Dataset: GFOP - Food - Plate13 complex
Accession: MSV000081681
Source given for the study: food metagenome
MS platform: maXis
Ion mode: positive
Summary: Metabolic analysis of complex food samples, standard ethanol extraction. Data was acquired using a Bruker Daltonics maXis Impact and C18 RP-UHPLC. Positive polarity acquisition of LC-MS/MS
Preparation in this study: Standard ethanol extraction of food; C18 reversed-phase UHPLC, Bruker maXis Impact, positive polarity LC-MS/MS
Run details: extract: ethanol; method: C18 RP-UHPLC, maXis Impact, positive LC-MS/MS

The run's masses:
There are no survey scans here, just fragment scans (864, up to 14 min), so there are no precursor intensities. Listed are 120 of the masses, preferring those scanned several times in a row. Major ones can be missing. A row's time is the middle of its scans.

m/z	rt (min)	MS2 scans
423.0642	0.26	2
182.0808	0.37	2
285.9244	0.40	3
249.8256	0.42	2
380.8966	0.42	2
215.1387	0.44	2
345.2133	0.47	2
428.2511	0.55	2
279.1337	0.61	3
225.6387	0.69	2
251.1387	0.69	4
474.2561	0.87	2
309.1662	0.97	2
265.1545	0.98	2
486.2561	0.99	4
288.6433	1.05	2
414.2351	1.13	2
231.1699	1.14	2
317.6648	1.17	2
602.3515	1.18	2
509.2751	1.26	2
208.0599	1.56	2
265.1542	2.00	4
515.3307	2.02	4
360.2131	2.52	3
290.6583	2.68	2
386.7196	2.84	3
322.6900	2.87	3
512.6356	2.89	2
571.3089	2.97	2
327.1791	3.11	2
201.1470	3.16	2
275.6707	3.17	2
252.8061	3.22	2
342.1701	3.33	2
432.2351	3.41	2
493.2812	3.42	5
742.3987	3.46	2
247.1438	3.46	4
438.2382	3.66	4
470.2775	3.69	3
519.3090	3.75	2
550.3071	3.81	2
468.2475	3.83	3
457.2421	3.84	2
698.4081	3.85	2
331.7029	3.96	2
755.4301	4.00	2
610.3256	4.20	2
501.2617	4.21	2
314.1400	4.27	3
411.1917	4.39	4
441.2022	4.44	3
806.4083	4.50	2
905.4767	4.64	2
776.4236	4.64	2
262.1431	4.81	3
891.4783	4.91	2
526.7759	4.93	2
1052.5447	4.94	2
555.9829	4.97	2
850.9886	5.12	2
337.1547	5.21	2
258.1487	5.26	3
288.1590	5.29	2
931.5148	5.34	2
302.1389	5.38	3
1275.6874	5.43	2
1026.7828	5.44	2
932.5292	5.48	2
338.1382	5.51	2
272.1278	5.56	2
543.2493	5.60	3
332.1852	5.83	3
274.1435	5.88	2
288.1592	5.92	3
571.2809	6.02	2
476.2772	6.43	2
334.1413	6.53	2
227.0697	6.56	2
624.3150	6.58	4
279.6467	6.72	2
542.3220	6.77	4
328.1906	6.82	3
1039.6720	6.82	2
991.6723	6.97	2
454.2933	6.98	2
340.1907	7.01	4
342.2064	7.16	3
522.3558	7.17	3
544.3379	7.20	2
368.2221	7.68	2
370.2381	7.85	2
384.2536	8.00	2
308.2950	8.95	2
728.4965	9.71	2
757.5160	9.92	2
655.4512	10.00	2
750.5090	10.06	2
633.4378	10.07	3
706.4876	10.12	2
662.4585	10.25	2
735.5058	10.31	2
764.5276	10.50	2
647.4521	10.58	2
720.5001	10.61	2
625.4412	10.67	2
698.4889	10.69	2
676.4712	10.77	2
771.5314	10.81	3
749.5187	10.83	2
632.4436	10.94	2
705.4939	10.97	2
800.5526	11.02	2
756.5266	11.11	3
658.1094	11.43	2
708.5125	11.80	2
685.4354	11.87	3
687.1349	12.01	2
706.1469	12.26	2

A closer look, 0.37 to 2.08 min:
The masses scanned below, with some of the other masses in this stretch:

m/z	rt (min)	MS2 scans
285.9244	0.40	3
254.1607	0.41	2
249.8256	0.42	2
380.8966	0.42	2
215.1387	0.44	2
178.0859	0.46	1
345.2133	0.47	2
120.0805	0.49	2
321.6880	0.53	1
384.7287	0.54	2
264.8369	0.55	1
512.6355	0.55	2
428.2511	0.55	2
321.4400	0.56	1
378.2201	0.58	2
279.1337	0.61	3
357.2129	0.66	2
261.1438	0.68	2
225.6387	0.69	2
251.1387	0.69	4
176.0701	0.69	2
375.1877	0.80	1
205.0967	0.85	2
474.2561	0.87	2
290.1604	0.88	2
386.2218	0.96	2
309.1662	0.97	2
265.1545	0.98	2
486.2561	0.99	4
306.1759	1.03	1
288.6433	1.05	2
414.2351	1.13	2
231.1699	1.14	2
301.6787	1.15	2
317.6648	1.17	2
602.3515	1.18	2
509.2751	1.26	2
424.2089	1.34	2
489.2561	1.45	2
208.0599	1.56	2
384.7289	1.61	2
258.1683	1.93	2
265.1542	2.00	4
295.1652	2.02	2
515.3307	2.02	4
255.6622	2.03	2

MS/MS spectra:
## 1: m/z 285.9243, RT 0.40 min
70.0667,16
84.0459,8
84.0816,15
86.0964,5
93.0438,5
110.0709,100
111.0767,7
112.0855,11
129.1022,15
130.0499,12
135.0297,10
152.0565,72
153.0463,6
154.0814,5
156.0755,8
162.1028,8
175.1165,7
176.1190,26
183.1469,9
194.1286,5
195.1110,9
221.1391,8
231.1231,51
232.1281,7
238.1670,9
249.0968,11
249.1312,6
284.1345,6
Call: No confident formula. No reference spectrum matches.

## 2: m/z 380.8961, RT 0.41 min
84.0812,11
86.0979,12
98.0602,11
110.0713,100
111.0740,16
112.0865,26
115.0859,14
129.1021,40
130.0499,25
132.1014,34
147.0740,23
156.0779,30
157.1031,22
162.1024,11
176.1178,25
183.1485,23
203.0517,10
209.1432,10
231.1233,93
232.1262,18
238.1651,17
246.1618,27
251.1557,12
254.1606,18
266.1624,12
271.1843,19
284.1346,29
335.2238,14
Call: Small ions: 130.0499 C5H8NO3+, 129.1021 C6H13N2O+, 115.0859 C5H11N2O+, 98.0602 C5H8NO+, 84.0812 C5H10N+. No confident formula. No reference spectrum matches.

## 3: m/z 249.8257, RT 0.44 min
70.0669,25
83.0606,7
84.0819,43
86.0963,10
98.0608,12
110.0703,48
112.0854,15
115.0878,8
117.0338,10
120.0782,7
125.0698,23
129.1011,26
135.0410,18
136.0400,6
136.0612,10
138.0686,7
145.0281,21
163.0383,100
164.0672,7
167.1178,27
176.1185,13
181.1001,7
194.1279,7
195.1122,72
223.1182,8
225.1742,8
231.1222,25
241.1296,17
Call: No confident formula. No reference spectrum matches.

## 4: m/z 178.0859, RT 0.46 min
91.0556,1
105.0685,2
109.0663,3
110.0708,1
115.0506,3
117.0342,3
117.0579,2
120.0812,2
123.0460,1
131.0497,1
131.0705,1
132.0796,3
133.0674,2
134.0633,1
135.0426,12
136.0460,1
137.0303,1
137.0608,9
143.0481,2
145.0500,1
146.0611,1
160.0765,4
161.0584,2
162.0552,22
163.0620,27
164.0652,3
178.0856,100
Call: Precursor loses CH2O2 to 132.0796. Small ions: 132.0796 C9H10N+, 120.0812 C8H10N+. No confident formula. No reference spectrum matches.

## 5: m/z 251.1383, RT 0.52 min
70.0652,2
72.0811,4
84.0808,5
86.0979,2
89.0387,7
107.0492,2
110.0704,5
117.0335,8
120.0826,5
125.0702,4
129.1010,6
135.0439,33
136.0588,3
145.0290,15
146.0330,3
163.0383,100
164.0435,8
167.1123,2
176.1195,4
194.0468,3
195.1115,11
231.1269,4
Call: Likely Caffeoyl putrescin, NCCCCNC(=O)C=Cc1ccc(O)c(O)c1 (C13H18N2O3, [M+H]+). Likely class: Cinnamic acids and derivatives.
Candidates for C13H18N2O3 [M+H]+, with the chance of each:
- 0.85 Caffeoyl putrescin, NCCCCNC(=O)C=Cc1ccc(O)c(O)c1
- 0.15 none of these

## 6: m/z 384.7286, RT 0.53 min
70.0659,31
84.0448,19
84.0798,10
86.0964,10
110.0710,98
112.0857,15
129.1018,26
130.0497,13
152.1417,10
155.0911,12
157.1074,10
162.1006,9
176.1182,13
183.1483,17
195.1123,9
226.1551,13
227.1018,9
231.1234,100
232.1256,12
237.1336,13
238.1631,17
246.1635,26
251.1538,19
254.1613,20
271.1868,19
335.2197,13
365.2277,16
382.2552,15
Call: Small ions: 157.1074 C6H13N4O+, 130.0497 C5H8NO3+, 86.0964 C5H12N+, 84.0448 C4H6NO+, 70.0659 C4H8N+. Possible markers: 84.0448 (glutamate or glutamine fragment), 70.0659 (proline immonium). No confident formula. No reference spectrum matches.

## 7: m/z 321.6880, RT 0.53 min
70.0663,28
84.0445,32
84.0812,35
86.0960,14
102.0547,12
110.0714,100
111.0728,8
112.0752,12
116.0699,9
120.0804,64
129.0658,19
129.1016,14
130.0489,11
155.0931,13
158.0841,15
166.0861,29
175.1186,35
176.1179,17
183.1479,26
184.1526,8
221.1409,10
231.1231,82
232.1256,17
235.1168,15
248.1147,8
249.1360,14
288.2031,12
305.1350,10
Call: Small ions: 120.0804 C8H10N+, 102.0547 C4H8NO2+, 86.0960 C5H12N+, 84.0812 C5H10N+, 84.0445 C4H6NO+. Possible markers: 120.0804 (phenylalanine immonium), 84.0812 (lysine or pipecolate immonium), 84.0445 (glutamate or glutamine fragment). No confident formula. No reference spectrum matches.

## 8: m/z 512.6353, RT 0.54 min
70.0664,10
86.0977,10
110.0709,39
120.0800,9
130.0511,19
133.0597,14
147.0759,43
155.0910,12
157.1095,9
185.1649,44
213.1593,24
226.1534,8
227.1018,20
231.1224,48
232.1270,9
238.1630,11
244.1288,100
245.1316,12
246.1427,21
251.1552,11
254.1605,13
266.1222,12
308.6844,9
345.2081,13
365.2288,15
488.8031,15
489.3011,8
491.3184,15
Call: Small ions: 147.0759 C5H11N2O3+, 120.0800 C8H10N+, 110.0709 C5H8N3+. Possible markers: 110.0709 (histidine immonium). No confident formula. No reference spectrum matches.

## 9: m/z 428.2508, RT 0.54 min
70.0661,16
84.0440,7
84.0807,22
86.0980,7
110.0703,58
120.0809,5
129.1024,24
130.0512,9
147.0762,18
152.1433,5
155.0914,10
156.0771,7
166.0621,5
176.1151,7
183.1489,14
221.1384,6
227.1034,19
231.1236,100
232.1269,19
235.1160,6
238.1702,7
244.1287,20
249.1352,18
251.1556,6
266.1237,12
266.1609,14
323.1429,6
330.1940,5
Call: Small ions: 147.0762 C5H11N2O3+, 129.1024 C6H13N2O+, 110.0703 C5H8N3+, 84.0807 C5H10N+, 84.0440 C4H6NO+. Possible markers: 110.0703 (histidine immonium), 84.0807 (lysine or pipecolate immonium). No confident formula. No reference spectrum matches.

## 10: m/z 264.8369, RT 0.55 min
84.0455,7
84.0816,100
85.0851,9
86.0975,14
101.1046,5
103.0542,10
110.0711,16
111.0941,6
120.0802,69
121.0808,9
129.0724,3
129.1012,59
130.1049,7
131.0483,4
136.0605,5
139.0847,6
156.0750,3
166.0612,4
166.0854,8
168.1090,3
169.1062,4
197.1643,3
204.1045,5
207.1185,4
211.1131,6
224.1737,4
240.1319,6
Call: No confident formula. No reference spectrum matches.

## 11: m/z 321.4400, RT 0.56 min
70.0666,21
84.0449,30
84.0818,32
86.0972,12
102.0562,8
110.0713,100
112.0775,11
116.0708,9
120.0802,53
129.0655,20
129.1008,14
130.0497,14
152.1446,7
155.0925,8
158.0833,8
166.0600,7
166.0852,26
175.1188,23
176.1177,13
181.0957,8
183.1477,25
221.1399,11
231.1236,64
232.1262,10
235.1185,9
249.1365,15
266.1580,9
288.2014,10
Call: Small ions: 120.0802 C8H10N+, 116.0708 C5H10NO2+, 86.0972 C5H12N+, 84.0449 C4H6NO+. Possible markers: 120.0802 (phenylalanine immonium), 84.0449 (glutamate or glutamine fragment). No confident formula. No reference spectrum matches.

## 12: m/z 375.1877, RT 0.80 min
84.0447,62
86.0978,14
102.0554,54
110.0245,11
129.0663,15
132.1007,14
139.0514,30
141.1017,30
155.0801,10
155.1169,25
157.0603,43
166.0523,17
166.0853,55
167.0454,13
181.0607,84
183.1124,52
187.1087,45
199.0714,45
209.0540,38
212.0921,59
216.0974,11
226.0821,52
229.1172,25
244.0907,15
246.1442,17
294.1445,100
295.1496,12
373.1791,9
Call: Precursor loses C5H7NO3 to 246.1442. Tentatively Glu-Asn-Leu, CC(C)CC(NC(=O)C(CC(N)=O)NC(=O)C(N)CCC(=O)O)C(=O)O or a related isomer (C15H26N4O7, [M+H]+).
Candidates for C15H26N4O7 [M+H]+, with the chance of each:
- 0.21 Glu-Asn-Leu, CC(C)CC(NC(=O)C(CC(N)=O)NC(=O)C(N)CCC(=O)O)C(=O)O
- 0.07 Glu-Asn-Ile, CCC(C)C(NC(=O)C(CC(N)=O)NC(=O)C(N)CCC(=O)O)C(=O)O
- 0.72 none of these

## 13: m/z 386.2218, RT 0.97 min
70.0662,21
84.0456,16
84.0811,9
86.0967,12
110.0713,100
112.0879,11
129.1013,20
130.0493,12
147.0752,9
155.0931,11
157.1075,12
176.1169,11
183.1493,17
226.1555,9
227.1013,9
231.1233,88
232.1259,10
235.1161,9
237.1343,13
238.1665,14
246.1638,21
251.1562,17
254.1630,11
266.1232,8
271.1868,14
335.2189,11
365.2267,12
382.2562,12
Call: Small ions: 157.1075 C6H13N4O+, 147.0752 C5H11N2O3+, 130.0493 C5H8NO3+, 86.0967 C5H12N+, 84.0811 C5H10N+. No confident formula. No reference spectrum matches.

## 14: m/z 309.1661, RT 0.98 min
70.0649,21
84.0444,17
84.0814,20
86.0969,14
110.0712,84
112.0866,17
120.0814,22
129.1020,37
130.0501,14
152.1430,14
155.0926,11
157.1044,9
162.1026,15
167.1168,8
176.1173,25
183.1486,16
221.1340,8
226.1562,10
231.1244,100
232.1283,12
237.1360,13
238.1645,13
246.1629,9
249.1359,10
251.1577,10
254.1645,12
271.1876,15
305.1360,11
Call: Precursor loses C6H12O6 to 129.1020. Tentative composition C12H25N2O7+. The call may need more than this one scan.

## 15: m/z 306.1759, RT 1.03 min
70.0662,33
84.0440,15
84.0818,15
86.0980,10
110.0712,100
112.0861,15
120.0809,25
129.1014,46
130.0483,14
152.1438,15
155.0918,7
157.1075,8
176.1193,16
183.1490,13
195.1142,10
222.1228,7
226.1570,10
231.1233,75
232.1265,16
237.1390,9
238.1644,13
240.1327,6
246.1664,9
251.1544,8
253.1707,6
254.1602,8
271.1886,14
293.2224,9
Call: Small ions: 157.1075 C6H13N4O+, 155.0918 C6H11N4O+, 112.0861 C5H10N3+, 84.0440 C4H6NO+. No confident formula. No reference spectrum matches.

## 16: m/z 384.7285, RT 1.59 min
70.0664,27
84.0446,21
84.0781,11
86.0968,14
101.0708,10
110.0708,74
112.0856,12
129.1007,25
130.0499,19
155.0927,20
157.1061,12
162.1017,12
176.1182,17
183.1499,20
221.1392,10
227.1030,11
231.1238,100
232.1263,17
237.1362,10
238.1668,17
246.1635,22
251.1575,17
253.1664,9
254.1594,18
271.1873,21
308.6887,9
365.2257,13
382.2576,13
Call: Small ions: 162.1017 C9H12N3+, 130.0499 C5H8NO3+, 110.0708 C5H8N3+, 86.0968 C5H12N+, 84.0446 C4H6NO+. Possible markers: 110.0708 (histidine immonium), 84.0446 (glutamate or glutamine fragment). No confident formula. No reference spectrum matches.

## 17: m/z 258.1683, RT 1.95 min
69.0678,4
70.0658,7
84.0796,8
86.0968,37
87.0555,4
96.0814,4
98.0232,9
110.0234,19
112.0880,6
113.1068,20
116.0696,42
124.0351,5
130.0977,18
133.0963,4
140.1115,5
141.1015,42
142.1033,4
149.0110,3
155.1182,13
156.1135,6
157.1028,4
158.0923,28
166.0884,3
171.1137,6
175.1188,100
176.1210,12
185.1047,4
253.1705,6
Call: Tentative composition C13H24NO4+. The call may need more than this one scan.

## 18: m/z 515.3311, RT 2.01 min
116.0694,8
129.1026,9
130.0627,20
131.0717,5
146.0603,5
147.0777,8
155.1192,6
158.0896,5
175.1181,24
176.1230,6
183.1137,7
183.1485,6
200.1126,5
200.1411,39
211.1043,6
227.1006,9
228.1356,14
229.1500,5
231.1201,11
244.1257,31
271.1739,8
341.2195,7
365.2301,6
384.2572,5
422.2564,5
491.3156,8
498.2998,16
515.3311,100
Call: Assigned ions: 498.2998 C22H40N7O6+, 244.1257 C5H18N5O6+, 231.1201 C7H15N6O3+, 175.1181 C6H15N4O2+. Ion C22H43N8O6+, likely [M+H]+ of C22H42N8O6; structure open.

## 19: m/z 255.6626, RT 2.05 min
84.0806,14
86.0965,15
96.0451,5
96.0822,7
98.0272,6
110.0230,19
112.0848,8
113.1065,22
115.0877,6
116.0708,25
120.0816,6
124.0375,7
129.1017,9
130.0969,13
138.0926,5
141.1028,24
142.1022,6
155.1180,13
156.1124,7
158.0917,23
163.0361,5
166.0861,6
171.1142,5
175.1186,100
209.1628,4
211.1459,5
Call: No confident formula. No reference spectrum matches.

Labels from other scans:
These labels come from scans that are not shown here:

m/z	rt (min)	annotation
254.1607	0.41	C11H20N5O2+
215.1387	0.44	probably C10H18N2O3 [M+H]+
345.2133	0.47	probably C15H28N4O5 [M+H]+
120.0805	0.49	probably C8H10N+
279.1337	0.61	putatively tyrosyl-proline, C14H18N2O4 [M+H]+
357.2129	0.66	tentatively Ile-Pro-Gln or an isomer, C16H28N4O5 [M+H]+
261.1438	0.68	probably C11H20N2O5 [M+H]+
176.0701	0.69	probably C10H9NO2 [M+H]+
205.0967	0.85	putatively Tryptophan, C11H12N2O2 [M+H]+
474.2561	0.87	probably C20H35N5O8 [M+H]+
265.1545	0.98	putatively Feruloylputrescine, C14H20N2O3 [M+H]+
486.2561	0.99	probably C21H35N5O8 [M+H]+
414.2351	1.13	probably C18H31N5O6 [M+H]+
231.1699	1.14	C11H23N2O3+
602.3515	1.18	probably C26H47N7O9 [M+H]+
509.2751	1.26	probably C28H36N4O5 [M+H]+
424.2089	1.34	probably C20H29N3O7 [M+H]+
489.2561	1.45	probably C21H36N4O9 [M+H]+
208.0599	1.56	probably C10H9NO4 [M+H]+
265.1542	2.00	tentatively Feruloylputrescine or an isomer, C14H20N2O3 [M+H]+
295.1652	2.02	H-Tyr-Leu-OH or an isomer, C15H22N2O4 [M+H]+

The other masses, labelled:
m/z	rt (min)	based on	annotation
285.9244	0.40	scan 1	unlabelled
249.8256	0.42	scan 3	unlabelled
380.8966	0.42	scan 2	unlabelled
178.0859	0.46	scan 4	unlabelled
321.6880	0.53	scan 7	unlabelled
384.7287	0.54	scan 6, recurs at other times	unlabelled (perhaps background, or a peak's tail)
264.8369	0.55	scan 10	unlabelled
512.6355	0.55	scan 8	unlabelled
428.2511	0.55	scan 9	unlabelled
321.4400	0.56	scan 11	unlabelled
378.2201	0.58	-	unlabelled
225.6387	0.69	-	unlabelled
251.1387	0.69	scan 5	likely Caffeoyl putrescin, C13H18N2O3 [M+H]+
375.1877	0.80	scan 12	tentatively Glu-Asn-Leu or an isomer, C15H26N4O7 [M+H]+
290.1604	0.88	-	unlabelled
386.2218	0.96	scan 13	unlabelled
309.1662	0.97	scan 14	tentatively C12H25N2O7+
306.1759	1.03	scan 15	unlabelled
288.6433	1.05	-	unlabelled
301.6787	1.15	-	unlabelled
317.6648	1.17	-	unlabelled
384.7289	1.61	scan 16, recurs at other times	unlabelled (perhaps background, or a peak's tail)
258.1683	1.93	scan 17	tentatively C13H24NO4+
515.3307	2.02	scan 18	probably C22H42N8O6 [M+H]+
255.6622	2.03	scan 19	unlabelled